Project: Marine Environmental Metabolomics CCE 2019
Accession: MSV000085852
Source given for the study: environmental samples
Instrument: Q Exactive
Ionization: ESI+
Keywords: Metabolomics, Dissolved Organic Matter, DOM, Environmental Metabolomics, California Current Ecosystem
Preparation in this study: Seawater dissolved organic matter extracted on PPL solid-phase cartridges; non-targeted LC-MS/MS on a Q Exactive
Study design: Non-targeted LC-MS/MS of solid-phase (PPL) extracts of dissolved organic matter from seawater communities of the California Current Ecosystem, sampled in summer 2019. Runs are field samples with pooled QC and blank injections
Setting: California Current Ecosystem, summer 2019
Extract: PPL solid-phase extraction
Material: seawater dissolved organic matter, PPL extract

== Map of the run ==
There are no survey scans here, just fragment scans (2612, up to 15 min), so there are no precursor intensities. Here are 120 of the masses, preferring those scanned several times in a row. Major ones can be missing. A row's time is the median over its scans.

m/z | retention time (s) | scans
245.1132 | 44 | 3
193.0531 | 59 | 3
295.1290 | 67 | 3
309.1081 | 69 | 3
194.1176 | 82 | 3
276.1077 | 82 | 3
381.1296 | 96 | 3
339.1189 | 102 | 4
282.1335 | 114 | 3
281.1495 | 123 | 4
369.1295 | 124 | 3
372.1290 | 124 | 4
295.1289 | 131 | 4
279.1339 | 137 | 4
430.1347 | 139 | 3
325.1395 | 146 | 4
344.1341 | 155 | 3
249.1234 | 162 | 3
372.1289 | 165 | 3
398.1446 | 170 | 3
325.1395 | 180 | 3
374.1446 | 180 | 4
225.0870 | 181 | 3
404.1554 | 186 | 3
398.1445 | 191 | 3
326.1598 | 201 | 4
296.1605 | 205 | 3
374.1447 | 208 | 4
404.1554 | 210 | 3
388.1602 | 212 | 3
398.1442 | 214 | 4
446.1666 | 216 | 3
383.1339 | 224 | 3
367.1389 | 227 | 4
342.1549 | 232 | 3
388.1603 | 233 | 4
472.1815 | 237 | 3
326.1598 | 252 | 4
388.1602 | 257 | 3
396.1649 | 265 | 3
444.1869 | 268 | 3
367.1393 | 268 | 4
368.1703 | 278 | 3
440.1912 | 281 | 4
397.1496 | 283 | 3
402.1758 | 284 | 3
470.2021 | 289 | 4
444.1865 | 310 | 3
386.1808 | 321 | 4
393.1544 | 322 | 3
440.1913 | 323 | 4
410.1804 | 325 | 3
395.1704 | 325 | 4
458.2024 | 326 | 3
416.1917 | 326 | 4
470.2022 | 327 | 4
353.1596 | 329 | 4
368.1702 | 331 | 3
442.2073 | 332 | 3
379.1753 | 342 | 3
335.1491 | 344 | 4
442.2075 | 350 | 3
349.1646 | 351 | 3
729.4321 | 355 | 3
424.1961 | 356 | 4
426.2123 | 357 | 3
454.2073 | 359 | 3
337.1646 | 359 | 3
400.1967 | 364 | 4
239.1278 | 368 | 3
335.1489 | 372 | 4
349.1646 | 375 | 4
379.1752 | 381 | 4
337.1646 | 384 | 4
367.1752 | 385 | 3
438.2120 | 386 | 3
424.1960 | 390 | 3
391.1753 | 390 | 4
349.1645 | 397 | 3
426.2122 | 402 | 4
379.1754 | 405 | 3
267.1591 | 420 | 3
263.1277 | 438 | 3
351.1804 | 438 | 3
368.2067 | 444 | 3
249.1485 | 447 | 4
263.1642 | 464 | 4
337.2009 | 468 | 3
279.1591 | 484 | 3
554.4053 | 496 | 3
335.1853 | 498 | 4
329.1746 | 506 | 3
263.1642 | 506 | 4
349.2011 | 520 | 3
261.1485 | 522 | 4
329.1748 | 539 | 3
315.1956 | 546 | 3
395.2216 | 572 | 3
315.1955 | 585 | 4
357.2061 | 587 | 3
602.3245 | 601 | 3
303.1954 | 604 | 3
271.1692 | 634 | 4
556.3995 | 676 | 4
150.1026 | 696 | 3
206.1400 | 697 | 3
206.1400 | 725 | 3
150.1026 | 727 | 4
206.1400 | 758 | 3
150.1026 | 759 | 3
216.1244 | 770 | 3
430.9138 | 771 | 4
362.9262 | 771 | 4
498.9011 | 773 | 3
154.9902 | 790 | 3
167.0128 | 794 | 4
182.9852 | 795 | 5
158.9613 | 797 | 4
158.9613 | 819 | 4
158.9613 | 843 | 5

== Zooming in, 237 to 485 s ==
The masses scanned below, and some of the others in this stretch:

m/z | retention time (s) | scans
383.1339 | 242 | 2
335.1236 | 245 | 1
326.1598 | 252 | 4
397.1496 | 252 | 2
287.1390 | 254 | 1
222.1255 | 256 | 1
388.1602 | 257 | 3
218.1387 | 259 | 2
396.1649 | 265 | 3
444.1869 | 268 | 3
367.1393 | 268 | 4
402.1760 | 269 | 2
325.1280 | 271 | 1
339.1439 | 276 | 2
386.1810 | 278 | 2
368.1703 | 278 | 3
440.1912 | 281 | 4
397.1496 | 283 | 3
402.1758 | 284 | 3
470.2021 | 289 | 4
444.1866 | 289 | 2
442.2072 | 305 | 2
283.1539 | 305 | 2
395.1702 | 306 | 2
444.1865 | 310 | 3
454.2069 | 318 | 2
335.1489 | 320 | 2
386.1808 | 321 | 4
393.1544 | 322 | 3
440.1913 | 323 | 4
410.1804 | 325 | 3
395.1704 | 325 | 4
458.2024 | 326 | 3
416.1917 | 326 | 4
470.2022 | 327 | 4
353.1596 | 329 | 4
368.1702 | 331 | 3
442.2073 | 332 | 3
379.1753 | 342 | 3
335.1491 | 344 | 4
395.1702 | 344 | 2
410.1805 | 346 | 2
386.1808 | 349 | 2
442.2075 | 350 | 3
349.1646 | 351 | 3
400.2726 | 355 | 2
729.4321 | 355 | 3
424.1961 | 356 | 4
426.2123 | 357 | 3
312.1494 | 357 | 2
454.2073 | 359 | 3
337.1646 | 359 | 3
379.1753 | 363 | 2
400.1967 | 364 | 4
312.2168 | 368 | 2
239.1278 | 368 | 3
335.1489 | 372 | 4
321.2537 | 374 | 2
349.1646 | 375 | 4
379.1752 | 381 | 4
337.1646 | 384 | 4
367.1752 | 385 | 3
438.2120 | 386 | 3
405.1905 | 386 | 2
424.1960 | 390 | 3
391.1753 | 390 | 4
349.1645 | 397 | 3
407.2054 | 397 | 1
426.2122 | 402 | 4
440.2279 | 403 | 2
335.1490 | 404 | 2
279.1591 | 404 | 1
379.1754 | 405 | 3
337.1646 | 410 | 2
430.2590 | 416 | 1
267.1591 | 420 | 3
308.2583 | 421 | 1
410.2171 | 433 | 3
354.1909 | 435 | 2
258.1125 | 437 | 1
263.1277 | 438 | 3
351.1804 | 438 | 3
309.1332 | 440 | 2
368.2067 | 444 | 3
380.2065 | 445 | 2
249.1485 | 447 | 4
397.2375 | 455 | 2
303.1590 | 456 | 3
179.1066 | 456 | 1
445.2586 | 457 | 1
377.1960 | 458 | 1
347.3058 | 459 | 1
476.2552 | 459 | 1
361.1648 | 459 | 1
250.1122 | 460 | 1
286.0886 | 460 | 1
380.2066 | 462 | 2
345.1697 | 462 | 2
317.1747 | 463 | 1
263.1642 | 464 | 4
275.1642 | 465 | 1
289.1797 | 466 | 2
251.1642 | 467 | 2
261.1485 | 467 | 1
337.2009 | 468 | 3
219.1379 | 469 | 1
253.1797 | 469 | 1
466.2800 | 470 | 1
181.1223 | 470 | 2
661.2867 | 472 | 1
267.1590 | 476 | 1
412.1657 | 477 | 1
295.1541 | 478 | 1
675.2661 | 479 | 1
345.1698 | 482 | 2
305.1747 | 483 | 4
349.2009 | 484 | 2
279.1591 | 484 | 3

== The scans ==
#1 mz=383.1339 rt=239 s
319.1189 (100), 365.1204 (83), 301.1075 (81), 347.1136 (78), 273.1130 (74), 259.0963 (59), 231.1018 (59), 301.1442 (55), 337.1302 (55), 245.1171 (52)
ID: C18H23O9+; most likely C18H22O9 as [M+H]+. No structure assigned. (p = 0.93).
Assigned peaks: 347.1136: C18H19O7+ loss of 2 H2O | 319.1189: C17H19O6+ loss of CH2O2 + H2O | 301.1075: C17H17O5+ | 273.1130: C16H17O4+ | 259.0963: C15H15O4+ | 245.1171: C15H17O3+ | 231.1018: C14H15O3+

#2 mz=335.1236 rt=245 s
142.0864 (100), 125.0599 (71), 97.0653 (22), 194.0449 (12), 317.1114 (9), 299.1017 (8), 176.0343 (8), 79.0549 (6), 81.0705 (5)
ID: Ion formula probably C16H19N2O6+. (p = 0.80).
Assigned peaks: 194.0449: C9H8NO4+ | 176.0343: C9H6NO3+ | 142.0864: C7H12NO2+ | 125.0599: C7H9O2+ | 97.0653: C6H9O+ | 81.0705: C6H9+ | 79.0549: C6H7+

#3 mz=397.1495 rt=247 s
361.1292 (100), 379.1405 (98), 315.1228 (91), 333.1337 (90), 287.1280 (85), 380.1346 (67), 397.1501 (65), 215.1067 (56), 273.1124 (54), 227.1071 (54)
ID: Ion formula C19H25O9+; adduct and structure open. (p = 1.00).
Assigned peaks: 397.1501: precursor | 379.1405: C19H23O8+ loss of H2O | 361.1292: C19H21O7+ loss of 2 H2O | 333.1337: C18H21O6+ loss of CH2O2 + H2O | 315.1228: C18H19O5+ | 287.1280: C17H19O4+ | 273.1124: C16H17O4+ | 227.1071: C15H15O2+ | 215.1067: C14H15O2+

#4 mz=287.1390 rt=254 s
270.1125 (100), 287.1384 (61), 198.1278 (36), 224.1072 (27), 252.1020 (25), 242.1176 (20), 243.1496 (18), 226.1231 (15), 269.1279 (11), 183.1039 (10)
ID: C16H19N2O3+; most likely C16H18N2O3 as [M+H]+. No structure assigned. (p = 0.90).
Assigned peaks: 287.1384: precursor | 270.1125: C16H16NO3+ loss of NH3 | 252.1020: C16H14NO2+ loss of H2O + NH3 | 243.1496: C15H19N2O+ loss of CO2 | 242.1176: C15H16NO2+ loss of CH3NO | 226.1231: C15H16NO+ loss of CH3NO2 | 224.1072: C15H14NO+ loss of CH5NO2 | 198.1278: C14H16N+ loss of C2H3NO3

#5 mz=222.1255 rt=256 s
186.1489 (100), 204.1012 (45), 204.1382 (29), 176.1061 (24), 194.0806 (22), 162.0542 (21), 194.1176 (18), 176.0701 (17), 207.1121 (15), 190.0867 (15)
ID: Neutral losses: HCl to 186.1489.

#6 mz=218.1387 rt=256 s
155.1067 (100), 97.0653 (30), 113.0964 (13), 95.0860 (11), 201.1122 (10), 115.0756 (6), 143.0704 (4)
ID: Ion formula C10H20NO4+; adduct and structure open. (p = 1.00).
Assigned peaks: 201.1122: C10H17O4+ loss of NH3 | 155.1067: C9H15O2+ loss of CH5NO2 | 143.0704: C7H11O3+ loss of C3H9NO | 115.0756: C6H11O2+ | 113.0964: C7H13O+ | 97.0653: C6H9O+ | 95.0860: C7H11+

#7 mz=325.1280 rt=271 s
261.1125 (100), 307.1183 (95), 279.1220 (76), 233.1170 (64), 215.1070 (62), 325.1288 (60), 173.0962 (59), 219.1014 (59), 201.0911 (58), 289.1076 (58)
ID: Ion formula C16H21O7+; adduct and structure open. (p = 1.00).
Assigned peaks: 325.1288: precursor | 307.1183: C16H19O6+ loss of H2O | 289.1076: C16H17O5+ loss of 2 H2O | 261.1125: C15H17O4+ loss of CH2O2 + H2O | 233.1170: C14H17O3+ loss of C2H4O4 | 219.1014: C13H15O3+ | 215.1070: C14H15O2+ | 201.0911: C13H13O2+

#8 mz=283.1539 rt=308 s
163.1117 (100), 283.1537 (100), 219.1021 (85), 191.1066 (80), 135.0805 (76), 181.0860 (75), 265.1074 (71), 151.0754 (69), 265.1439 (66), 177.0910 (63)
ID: Tentatively artemisinin, CC1CCC2C(C)C(=O)OC3OC4(C)CCC1C32OO4 (C15H22O5, [M+H]+). (p = 0.61).
Possible structures for C15H22O5 [M+H]+ (probability): artemisinin, CC1CCC2C(C)C(=O)OC3OC4(C)CCC1C32OO4 0.61 | CC1CCC2C(C)C(=O)OC23C2OOC(C)(CCC13)O2 0.08 | CC1CCC2C(C)C(=O)OC3OC4CC1C32OC4(C)O 0.06 | CC1COC2OC3(C)CCC4C(C)C(=O)CC1C24OO3 0.06 | CC1C(=O)OC2OC3(C)CCC4(OO3)C(C)CCC1C24 0.03 | other 0.16
Assigned peaks: 283.1537: precursor | 265.1439: C15H21O4+ loss of H2O | 219.1021: C13H15O3+ | 191.1066: C12H15O2+ loss of C3H8O3 | 181.0860: C10H13O3+ | 177.0910: C11H13O2+ | 163.1117: C11H15O+ | 151.0754: C9H11O2+ | 135.0805: C9H11O+

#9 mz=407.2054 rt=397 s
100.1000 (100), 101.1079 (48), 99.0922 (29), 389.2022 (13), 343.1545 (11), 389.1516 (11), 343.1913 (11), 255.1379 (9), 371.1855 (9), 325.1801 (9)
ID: Small ions: 101.1079 C5H13N2+, 99.0922 C5H11N2+.

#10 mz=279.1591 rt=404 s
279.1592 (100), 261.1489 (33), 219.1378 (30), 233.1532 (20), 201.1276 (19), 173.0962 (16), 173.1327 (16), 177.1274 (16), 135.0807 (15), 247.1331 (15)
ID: C16H23O4+; most likely C16H22O4 as [M+H]+. No structure assigned. (p = 0.87).
Assigned peaks: 279.1592: precursor | 261.1489: C16H21O3+ loss of H2O | 247.1331: C15H19O3+ loss of CH4O | 233.1532: C15H21O2+ loss of CH2O2 | 219.1378: C14H19O2+ loss of C2H4O2 | 201.1276: C14H17O+ loss of C2H6O3 | 177.1274: C12H17O+ | 173.1327: C13H17+ | 135.0807: C9H11O+

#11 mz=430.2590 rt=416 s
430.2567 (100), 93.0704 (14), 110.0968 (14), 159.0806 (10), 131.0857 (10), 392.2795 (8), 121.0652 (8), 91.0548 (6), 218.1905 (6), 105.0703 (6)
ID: Candidate ion formulas, none certain: C25H36NO5+ 0.84. Under C25H36NO5+: fragment formulas: 218.1905 C15H24N+, 159.0806 C11H11O+, 131.0857 C10H11+, 121.0652 C8H9O+, 110.0968 C7H12N+, 105.0703 C8H9+, 93.0704 C7H9+, 91.0548 C7H7+.

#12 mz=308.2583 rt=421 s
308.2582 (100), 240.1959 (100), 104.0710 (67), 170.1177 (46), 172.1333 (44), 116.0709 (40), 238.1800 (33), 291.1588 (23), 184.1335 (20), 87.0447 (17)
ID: Ion formula probably C19H34NO2+. (p = 0.80).
Assigned peaks: 308.2582: precursor | 240.1959: C14H26NO2+ loss of C5H8 | 238.1800: C14H24NO2+ loss of C5H10 | 184.1335: C10H18NO2+ | 172.1333: C9H18NO2+ | 170.1177: C9H16NO2+ | 116.0709: C5H10NO2+ | 104.0710: C4H10NO2+ | 87.0447: C4H7O2+

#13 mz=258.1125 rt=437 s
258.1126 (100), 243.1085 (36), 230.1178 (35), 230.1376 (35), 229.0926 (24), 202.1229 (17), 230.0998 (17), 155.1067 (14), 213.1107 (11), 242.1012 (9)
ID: Ion formula probably C15H16NO3+. Another ion of the same compound would help confirm this.

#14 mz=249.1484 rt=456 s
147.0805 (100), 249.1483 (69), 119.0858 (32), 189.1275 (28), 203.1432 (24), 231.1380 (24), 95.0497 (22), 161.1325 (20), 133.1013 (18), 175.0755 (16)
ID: Ion formula C15H21O3+; adduct and structure open. (p = 1.00).
Assigned peaks: 249.1483: precursor | 231.1380: C15H19O2+ loss of H2O | 203.1432: C14H19O+ loss of CH2O2 | 189.1275: C13H17O+ loss of C2H4O2 | 175.0755: C11H11O2+ loss of C4H10O | 161.1325: C12H17+ loss of C3H4O3 | 147.0805: C10H11O+ | 119.0858: C9H11+ | 95.0497: C6H7O+

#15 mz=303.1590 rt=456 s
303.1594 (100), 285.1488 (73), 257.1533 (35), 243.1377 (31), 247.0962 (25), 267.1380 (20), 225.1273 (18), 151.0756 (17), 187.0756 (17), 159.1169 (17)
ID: Ion formula C18H23O4+; adduct and structure open. (p = 1.00).
Assigned peaks: 303.1594: precursor | 285.1488: C18H21O3+ loss of H2O | 267.1380: C18H19O2+ loss of 2 H2O | 257.1533: C17H21O2+ loss of CH2O2 | 247.0962: C14H15O4+ loss of C4H8 | 243.1377: C16H19O2+ loss of C2H4O2 | 225.1273: C16H17O+ loss of C2H6O3 | 187.0756: C12H11O2+ | 151.0756: C9H11O2+

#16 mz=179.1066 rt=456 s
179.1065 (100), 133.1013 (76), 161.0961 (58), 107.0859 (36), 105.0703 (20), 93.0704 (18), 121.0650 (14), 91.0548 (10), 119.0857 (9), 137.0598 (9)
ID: Ion formula C11H15O2+; adduct and structure open. (p = 1.00).
Assigned peaks: 179.1065: precursor | 137.0598: C8H9O2+ loss of C3H6 | 121.0650: C8H9O+ loss of C3H6O | 119.0857: C9H11+ loss of C2H4O2 | 107.0859: C8H11+ loss of C3H4O2 | 105.0703: C8H9+ loss of C3H6O2 | 93.0704: C7H9+ loss of C4H6O2 | 91.0548: C7H7+ loss of C4H8O2

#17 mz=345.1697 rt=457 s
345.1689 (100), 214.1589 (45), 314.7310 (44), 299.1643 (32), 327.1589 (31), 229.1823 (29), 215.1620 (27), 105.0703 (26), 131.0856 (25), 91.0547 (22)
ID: Ion formula C20H25O5+; adduct and structure open. (p = 0.99).
Assigned peaks: 345.1689: precursor | 327.1589: C20H23O4+ loss of H2O | 299.1643: C19H23O3+ loss of CH2O2 | 131.0856: C10H11+ | 105.0703: C8H9+ | 91.0547: C7H7+

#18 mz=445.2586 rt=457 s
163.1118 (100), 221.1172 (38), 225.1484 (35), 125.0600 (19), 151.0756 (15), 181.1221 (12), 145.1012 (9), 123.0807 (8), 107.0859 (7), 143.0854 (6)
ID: Ion formula probably C26H37O6+. (p = 0.82).
Assigned peaks: 225.1484: C13H21O3+ | 221.1172: C13H17O3+ | 181.1221: C11H17O2+ | 163.1118: C11H15O+ | 151.0756: C9H11O2+ | 143.0854: C11H11+ | 125.0600: C7H9O2+ | 123.0807: C8H11O+ | 107.0859: C8H11+

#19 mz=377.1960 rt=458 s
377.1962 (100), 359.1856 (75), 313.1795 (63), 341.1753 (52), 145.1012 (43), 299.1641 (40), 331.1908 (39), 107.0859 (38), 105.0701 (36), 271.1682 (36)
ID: C21H29O6+; most likely C21H28O6 as [M+H]+. No structure assigned. (p = 0.86).
Assigned peaks: 377.1962: precursor | 359.1856: C21H27O5+ loss of H2O | 341.1753: C21H25O4+ loss of 2 H2O | 331.1908: C20H27O4+ loss of CH2O2 | 313.1795: C20H25O3+ loss of CH2O2 + H2O | 299.1641: C19H23O3+ loss of C2H6O3 | 107.0859: C8H11+ | 105.0701: C8H9+

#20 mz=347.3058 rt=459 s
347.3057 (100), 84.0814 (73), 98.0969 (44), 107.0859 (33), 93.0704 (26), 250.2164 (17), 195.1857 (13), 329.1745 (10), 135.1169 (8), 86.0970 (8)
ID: Candidate ion formulas, none certain: C22H39N2O+ 0.68. Top candidate: [M+H]+ of C22H38N2O. Under C22H39N2O+: fragments: 250.2164 C16H28NO+, 195.1857 C12H23N2+, 135.1169 C10H15+, 107.0859 C8H11+, 98.0969 C6H12N+, 93.0704 C7H9+, 86.0970 C5H12N+, 84.0814 C5H10N+.

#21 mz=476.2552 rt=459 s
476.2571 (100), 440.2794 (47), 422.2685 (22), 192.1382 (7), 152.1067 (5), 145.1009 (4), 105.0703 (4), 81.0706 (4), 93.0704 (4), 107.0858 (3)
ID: Neutral losses: HCl to 440.2794. Small ions: 107.0858 C8H11+, 105.0703 C8H9+, 93.0704 C7H9+.

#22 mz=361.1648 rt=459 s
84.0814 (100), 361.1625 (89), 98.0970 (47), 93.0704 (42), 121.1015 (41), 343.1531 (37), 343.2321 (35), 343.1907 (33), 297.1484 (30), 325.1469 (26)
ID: Neutral losses: CH2O2 + H2O to 297.1484. Small ions: 98.0970 C6H12N+, 93.0704 C7H9+, 84.0814 C5H10N+.

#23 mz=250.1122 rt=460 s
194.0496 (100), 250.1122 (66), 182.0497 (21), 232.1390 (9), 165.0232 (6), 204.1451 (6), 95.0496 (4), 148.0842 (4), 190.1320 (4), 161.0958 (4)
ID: Ion formula probably C11H16N5S+. (p = 0.58).
Possible structures for C11H15N5S [M+H]+ (probability): N-(3-methylbut-2-enyl)-2-methylsulfanyl-7H-purin-6-amine, CSc1nc(NCC=C(C)C)c2[nH]cnc2n1 0.31 | other 0.69
Assigned peaks: 250.1122: precursor | 194.0496: C7H8N5S+ loss of C4H8 | 182.0497: C6H8N5S+ loss of C5H8 | 165.0232: C6H5N4S+ loss of C5H11N

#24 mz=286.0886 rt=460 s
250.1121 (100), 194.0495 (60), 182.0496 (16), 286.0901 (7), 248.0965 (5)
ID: C11H17ClN5S+; most likely C11H16ClN5S as [M+H]+. No structure assigned. (p = 0.74).
Assigned peaks: 286.0901: precursor | 250.1121: C11H16N5S+ loss of HCl | 194.0495: C7H8N5S+ loss of C4H9Cl | 182.0496: C6H8N5S+

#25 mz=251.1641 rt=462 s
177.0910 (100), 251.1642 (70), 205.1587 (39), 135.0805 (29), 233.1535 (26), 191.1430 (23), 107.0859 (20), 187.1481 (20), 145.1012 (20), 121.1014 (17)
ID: C15H23O3+; most likely C15H22O3 as [M+H]+. No structure assigned. (p = 0.93).
Assigned peaks: 251.1642: precursor | 233.1535: C15H21O2+ loss of H2O | 205.1587: C14H21O+ loss of CH2O2 | 191.1430: C13H19O+ loss of C2H4O2 | 187.1481: C14H19+ loss of CH2O2 + H2O | 177.0910: C11H13O2+ loss of C4H10O | 135.0805: C9H11O+ | 107.0859: C8H11+

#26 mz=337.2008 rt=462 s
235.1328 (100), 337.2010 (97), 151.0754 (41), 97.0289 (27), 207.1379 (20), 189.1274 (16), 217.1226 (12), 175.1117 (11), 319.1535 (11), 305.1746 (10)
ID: C19H29O5+; most likely C19H28O5 as [M+H]+. No structure assigned. (p = 0.81).
Assigned peaks: 337.2010: precursor | 305.1746: C18H25O4+ loss of CH4O | 235.1328: C14H19O3+ | 217.1226: C14H17O2+ | 207.1379: C13H19O2+ | 189.1274: C13H17O+ | 175.1117: C12H15O+ | 151.0754: C9H11O2+ | 97.0289: C5H5O2+

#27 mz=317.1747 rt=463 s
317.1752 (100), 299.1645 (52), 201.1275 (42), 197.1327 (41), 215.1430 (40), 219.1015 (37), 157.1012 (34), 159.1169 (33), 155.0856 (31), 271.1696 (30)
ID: Ion formula C19H25O4+; adduct and structure open. (p = 1.00).
Assigned peaks: 317.1752: precursor | 299.1645: C19H23O3+ loss of H2O | 271.1696: C18H23O2+ loss of CH2O2 | 219.1015: C13H15O3+ loss of C6H10O | 215.1430: C15H19O+ | 201.1275: C14H17O+ | 197.1327: C15H17+ | 155.0856: C12H11+

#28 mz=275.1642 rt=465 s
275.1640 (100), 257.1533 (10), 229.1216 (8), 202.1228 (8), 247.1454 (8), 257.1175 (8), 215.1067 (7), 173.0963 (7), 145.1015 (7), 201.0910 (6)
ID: Ion formula C17H23O3+; adduct and structure open. (p = 0.97).
Assigned peaks: 275.1640: precursor | 257.1533: C17H21O2+ loss of H2O | 215.1067: C14H15O2+ loss of C3H8O | 201.0910: C13H13O2+ loss of C4H10O

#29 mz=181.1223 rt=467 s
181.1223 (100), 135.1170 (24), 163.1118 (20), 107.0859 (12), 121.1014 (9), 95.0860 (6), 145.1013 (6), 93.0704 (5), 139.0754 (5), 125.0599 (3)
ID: C11H16O2, seen as [M+H]+. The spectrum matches Dihydroactinidiolide, CC1(C)CCCC2(C)OC(=O)C=C12 (MSI level 2). Compound class: Organoheterocyclic compounds > Benzofurans.
Assigned peaks: 181.1223: precursor | 163.1118: C11H15O+ loss of H2O | 139.0754: C8H11O2+ loss of C3H6 | 135.1170: C10H15+ loss of CH2O2 | 125.0599: C7H9O2+ loss of C4H8 | 107.0859: C8H11+ loss of C3H6O2 | 95.0860: C7H11+ loss of C4H6O2 | 93.0704: C7H9+ loss of C4H8O2

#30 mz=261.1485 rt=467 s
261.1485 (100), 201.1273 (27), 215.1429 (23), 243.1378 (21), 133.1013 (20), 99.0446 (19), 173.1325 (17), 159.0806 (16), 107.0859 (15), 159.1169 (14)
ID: Ion formula C16H21O3+; adduct and structure open. (p = 1.00).
Assigned peaks: 261.1485: precursor | 243.1378: C16H19O2+ loss of H2O | 215.1429: C15H19O+ loss of CH2O2 | 201.1273: C14H17O+ loss of C2H4O2 | 173.1325: C13H17+ loss of C3H4O3 | 159.0806: C11H11O+ | 107.0859: C8H11+ | 99.0446: C5H7O2+

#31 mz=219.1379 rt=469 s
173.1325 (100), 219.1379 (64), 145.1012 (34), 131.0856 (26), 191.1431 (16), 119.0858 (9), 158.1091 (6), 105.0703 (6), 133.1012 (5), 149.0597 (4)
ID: Ion formula C14H19O2+; adduct and structure open. (p = 1.00).
Assigned peaks: 219.1379: precursor | 191.1431: C13H19O+ loss of CO | 173.1325: C13H17+ loss of CH2O2 | 149.0597: C9H9O2+ loss of C5H10 | 131.0856: C10H11+ loss of C4H8O2 | 119.0858: C9H11+ | 105.0703: C8H9+

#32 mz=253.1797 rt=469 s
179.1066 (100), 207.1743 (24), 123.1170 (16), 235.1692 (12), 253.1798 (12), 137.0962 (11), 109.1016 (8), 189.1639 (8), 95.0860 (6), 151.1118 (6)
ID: C15H25O3+; most likely C15H24O3 as [M+H]+. No structure assigned. (p = 0.96).
Assigned peaks: 253.1798: precursor | 235.1692: C15H23O2+ loss of H2O | 207.1743: C14H23O+ loss of CH2O2 | 189.1639: C14H21+ loss of CH2O2 + H2O | 179.1066: C11H15O2+ loss of C4H10O | 151.1118: C10H15O+ | 137.0962: C9H13O+ | 123.1170: C9H15+ | 109.1016: C8H13+ | 95.0860: C7H11+

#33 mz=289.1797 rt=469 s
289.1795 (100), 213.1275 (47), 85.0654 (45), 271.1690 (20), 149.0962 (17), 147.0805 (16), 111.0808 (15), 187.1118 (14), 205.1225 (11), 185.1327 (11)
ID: Ion formula C18H25O3+; adduct and structure open. (p = 1.00).
Assigned peaks: 289.1795: precursor | 271.1690: C18H23O2+ loss of H2O | 213.1275: C15H17O+ loss of C3H8O2 | 205.1225: C13H17O2+ loss of C5H8O | 187.1118: C13H15O+ | 185.1327: C14H17+ | 149.0962: C10H13O+ | 147.0805: C10H11O+ | 111.0808: C7H11O+ | 85.0654: C5H9O+

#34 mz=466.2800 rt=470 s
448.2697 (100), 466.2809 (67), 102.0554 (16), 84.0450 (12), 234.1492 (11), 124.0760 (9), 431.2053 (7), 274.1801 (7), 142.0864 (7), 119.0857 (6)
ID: Ion formula C25H40NO7+; adduct and structure open. (p = 1.00).
Assigned peaks: 466.2809: precursor | 448.2697: C25H38NO6+ loss of H2O | 274.1801: C17H24NO2+ | 234.1492: C14H20NO2+ | 142.0864: C7H12NO2+ | 124.0760: C7H10NO+ | 119.0857: C9H11+ | 102.0554: C4H8NO2+ | 84.0450: C4H6NO+

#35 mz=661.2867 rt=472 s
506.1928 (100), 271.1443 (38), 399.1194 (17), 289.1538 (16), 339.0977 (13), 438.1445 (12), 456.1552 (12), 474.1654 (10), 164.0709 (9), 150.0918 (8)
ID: Small ions: 150.0918 C9H12NO+. Candidate ion formulas, none certain: C35H41N4O9+ 0.19.

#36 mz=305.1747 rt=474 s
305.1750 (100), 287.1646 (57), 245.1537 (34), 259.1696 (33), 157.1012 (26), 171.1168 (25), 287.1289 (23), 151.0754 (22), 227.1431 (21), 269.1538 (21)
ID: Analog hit: parthenolide | C=C1C(=O)OC2C1CCC(C)=CCCC1(C)OC21 | [M+H]+ | delta +56.0262 | +C3H4O. (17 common, 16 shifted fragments) Ion C18H25O4+, neutral C18H24O4. The scaffold is a hypothesis.
Assigned peaks: 305.1750: precursor | 287.1646: C18H23O3+ loss of H2O | 269.1538: C18H21O2+ loss of 2 H2O | 259.1696: C17H23O2+ loss of CH2O2 | 245.1537: C16H21O2+ loss of C2H4O2 | 227.1431: C16H19O+ loss of C2H6O3 | 171.1168: C13H15+ | 151.0754: C9H11O2+

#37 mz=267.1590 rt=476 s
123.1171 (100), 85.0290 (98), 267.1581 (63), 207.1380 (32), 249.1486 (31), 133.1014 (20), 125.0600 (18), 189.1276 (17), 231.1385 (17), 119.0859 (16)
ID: Ion formula C15H23O4+; adduct and structure open. (p = 1.00).
Assigned peaks: 267.1581: precursor | 249.1486: C15H21O3+ loss of H2O | 231.1385: C15H19O2+ loss of 2 H2O | 207.1380: C13H19O2+ loss of C2H4O2 | 189.1276: C13H17O+ loss of C2H6O3 | 125.0600: C7H9O2+ | 123.1171: C9H15+ | 119.0859: C9H11+ | 85.0290: C4H5O2+

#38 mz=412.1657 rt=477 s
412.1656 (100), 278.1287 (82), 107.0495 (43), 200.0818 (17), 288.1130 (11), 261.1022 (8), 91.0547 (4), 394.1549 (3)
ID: [M+H]+, C25H21N3O3, N(=C(O)Cc1ccc(O)cc1)c1ncc(-c2ccc(O)cc2)nc1Cc1ccccc1, Coelenteramide [level 2]. Class: Benzene and substituted derivatives.
Assigned peaks: 412.1656: precursor | 394.1549: C25H20N3O2+ loss of H2O | 288.1130: C18H14N3O+ | 278.1287: C17H16N3O+ | 261.1022: C17H13N2O+ from *c1ncc(-c2ccc(O)cc2)nc1Cc1ccccc1 | 200.0818: C11H10N3O+ | 107.0495: C7H7O+ hydroxybenzyl | 91.0547: C7H7+ benzyl/tropylium

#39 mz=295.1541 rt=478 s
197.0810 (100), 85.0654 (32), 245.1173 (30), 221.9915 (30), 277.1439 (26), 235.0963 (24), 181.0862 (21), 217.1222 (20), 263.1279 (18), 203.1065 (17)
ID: C16H23O5+; most likely C16H22O5 as [M+H]+. No structure assigned. (p = 0.77).
Possible structures for C16H22O5 [M+H]+ (probability): COC1=C(OC)C(=O)C(CC=C(C)CCCO)=C(C)C1=O 0.21 | other 0.79
Assigned peaks: 277.1439: C16H21O4+ loss of H2O | 263.1279: C15H19O4+ loss of CH4O | 245.1173: C15H17O3+ | 235.0963: C13H15O4+ loss of C3H8O | 217.1222: C14H17O2+ loss of C2H6O3 | 203.1065: C13H15O2+ loss of C3H8O3 | 197.0810: C10H13O4+ loss of C6H10O | 181.0862: C10H13O3+ | 85.0654: C5H9O+

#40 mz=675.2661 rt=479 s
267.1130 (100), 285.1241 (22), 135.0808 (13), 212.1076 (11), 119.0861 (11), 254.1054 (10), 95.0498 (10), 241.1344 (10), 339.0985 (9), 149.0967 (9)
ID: Small ions: 149.0967 C10H13O+, 135.0808 C9H11O+, 119.0861 C9H11+.

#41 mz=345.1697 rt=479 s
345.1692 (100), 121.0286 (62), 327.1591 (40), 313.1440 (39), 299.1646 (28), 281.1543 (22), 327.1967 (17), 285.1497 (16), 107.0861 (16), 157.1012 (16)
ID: The ion is best explained as C20H25O5+.
Assigned peaks: 345.1692: precursor | 327.1591: C20H23O4+ loss of H2O | 313.1440: C19H21O4+ loss of CH4O | 299.1646: C19H23O3+ loss of CH2O2 | 285.1497: C18H21O3+ loss of C2H4O2 | 281.1543: C19H21O2+ loss of CH2O2 + H2O | 121.0286: C7H5O2+ | 107.0861: C8H11+

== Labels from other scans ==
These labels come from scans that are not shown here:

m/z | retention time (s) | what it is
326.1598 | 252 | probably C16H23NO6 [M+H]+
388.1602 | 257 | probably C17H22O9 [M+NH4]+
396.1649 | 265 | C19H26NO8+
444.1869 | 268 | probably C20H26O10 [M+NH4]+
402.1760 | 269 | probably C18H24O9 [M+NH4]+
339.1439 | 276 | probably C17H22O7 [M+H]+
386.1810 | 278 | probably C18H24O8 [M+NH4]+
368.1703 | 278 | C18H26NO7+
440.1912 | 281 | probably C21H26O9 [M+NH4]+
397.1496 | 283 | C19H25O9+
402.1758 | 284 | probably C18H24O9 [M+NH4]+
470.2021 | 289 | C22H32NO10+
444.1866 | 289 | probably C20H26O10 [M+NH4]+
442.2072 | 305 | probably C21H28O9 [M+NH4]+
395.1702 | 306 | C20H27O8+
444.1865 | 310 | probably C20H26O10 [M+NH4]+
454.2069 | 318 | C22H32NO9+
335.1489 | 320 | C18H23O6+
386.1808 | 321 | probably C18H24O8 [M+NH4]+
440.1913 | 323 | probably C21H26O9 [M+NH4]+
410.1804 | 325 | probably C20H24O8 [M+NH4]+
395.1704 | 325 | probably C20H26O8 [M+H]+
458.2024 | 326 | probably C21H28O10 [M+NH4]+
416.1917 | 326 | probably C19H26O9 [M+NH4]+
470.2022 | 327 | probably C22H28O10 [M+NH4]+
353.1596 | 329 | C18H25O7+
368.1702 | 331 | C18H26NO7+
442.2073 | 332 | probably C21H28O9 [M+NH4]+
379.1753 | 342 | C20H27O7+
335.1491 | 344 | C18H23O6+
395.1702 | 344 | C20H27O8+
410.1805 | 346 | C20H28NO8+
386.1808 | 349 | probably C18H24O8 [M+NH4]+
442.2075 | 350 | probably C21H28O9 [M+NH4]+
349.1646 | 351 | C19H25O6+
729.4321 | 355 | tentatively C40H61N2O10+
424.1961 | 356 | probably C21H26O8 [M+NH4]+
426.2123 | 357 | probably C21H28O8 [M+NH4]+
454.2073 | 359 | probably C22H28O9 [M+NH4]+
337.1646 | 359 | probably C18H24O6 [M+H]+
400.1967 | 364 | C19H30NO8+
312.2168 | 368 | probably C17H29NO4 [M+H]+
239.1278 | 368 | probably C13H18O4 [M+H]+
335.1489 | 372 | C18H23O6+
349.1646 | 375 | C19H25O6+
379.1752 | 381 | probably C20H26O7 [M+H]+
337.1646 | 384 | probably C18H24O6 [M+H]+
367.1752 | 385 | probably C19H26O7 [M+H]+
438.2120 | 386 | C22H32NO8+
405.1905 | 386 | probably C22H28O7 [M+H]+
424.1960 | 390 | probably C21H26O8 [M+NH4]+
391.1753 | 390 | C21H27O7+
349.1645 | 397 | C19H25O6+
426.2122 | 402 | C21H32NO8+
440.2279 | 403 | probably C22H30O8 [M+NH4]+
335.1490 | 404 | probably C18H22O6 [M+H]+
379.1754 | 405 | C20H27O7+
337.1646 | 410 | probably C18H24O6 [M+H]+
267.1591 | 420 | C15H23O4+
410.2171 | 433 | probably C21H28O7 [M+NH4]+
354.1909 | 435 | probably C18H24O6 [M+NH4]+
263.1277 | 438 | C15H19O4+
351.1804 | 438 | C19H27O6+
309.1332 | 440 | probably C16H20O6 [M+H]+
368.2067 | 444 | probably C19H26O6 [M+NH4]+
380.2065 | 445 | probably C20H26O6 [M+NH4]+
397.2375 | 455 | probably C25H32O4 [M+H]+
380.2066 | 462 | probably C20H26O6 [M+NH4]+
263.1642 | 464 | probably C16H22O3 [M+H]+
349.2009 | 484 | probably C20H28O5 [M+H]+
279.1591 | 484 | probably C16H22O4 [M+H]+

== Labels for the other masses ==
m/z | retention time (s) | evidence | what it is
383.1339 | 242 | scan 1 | probably C18H22O9 [M+H]+
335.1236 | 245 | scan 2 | tentatively C16H19N2O6+
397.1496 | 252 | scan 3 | C19H25O9+
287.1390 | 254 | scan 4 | probably C16H18N2O3 [M+H]+
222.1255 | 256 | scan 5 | unlabelled
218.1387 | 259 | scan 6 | C10H20NO4+
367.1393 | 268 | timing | probably [M+H-H2O]+ of the molecule that gives 402.1760 (C18H24O9)
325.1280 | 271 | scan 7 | C16H21O7+
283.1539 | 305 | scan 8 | tentatively artemisinin, C15H22O5 [M+H]+
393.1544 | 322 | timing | probably [M+H]+ of the molecule that gives 410.1804 (C20H24O8)
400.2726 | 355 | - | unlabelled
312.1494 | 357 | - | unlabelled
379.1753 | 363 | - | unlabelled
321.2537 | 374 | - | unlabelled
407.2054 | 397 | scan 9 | unlabelled
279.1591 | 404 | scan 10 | probably C16H22O4 [M+H]+
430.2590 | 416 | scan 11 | unlabelled
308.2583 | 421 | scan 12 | tentatively C19H34NO2+
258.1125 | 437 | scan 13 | tentatively C15H16NO3+
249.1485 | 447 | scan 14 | C15H21O3+
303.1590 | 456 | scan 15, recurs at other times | C18H23O4+ (perhaps background, or a peak's tail)
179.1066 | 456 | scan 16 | C11H15O2+
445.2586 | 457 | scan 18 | tentatively C26H37O6+
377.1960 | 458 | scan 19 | probably C21H28O6 [M+H]+
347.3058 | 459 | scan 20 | unlabelled
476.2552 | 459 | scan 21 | unlabelled
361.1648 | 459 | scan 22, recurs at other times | unlabelled (perhaps background, or a peak's tail)
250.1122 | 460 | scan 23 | tentatively C11H16N5S+
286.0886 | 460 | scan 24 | probably C11H16ClN5S [M+H]+
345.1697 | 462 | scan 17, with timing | probably [M+H-H2O]+ of the molecule that gives 380.2066 (C20H26O6)
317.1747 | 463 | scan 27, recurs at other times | C19H25O4+ (perhaps background, or a peak's tail)
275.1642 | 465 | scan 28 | C17H23O3+
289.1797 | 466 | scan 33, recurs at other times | C18H25O3+ (perhaps background, or a peak's tail)
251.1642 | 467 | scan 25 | probably C15H22O3 [M+H]+
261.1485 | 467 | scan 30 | C16H21O3+
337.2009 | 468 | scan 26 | probably C19H28O5 [M+H]+
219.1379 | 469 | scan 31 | C14H19O2+
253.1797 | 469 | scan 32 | probably C15H24O3 [M+H]+
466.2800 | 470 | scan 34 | C25H40NO7+
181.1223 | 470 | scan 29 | putatively Dihydroactinidiolide, C11H16O2 [M+H]+
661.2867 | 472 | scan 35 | unlabelled
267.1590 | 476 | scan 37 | C15H23O4+
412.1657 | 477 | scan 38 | putatively Coelenteramide, C25H21N3O3 [M+H]+
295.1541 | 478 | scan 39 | probably C16H22O5 [M+H]+
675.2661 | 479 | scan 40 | unlabelled
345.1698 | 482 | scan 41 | C20H25O5+
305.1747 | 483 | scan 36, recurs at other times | probably C18H24O4 [M+H]+ (perhaps background, or a peak's tail)

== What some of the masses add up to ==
- At 269 s, 2 masses probably come from one molecule, C18H24O9: 402.1760 [M+NH4]+ and 367.1393 [M+H-H2O]+.
- At 325 s, 2 masses probably come from one molecule, C20H24O8: 410.1804 [M+NH4]+ and 393.1544 [M+H]+.
- At 462 s, 2 masses probably come from one molecule, C20H26O6: 380.2066 [M+NH4]+ and 345.1697 [M+H-H2O]+.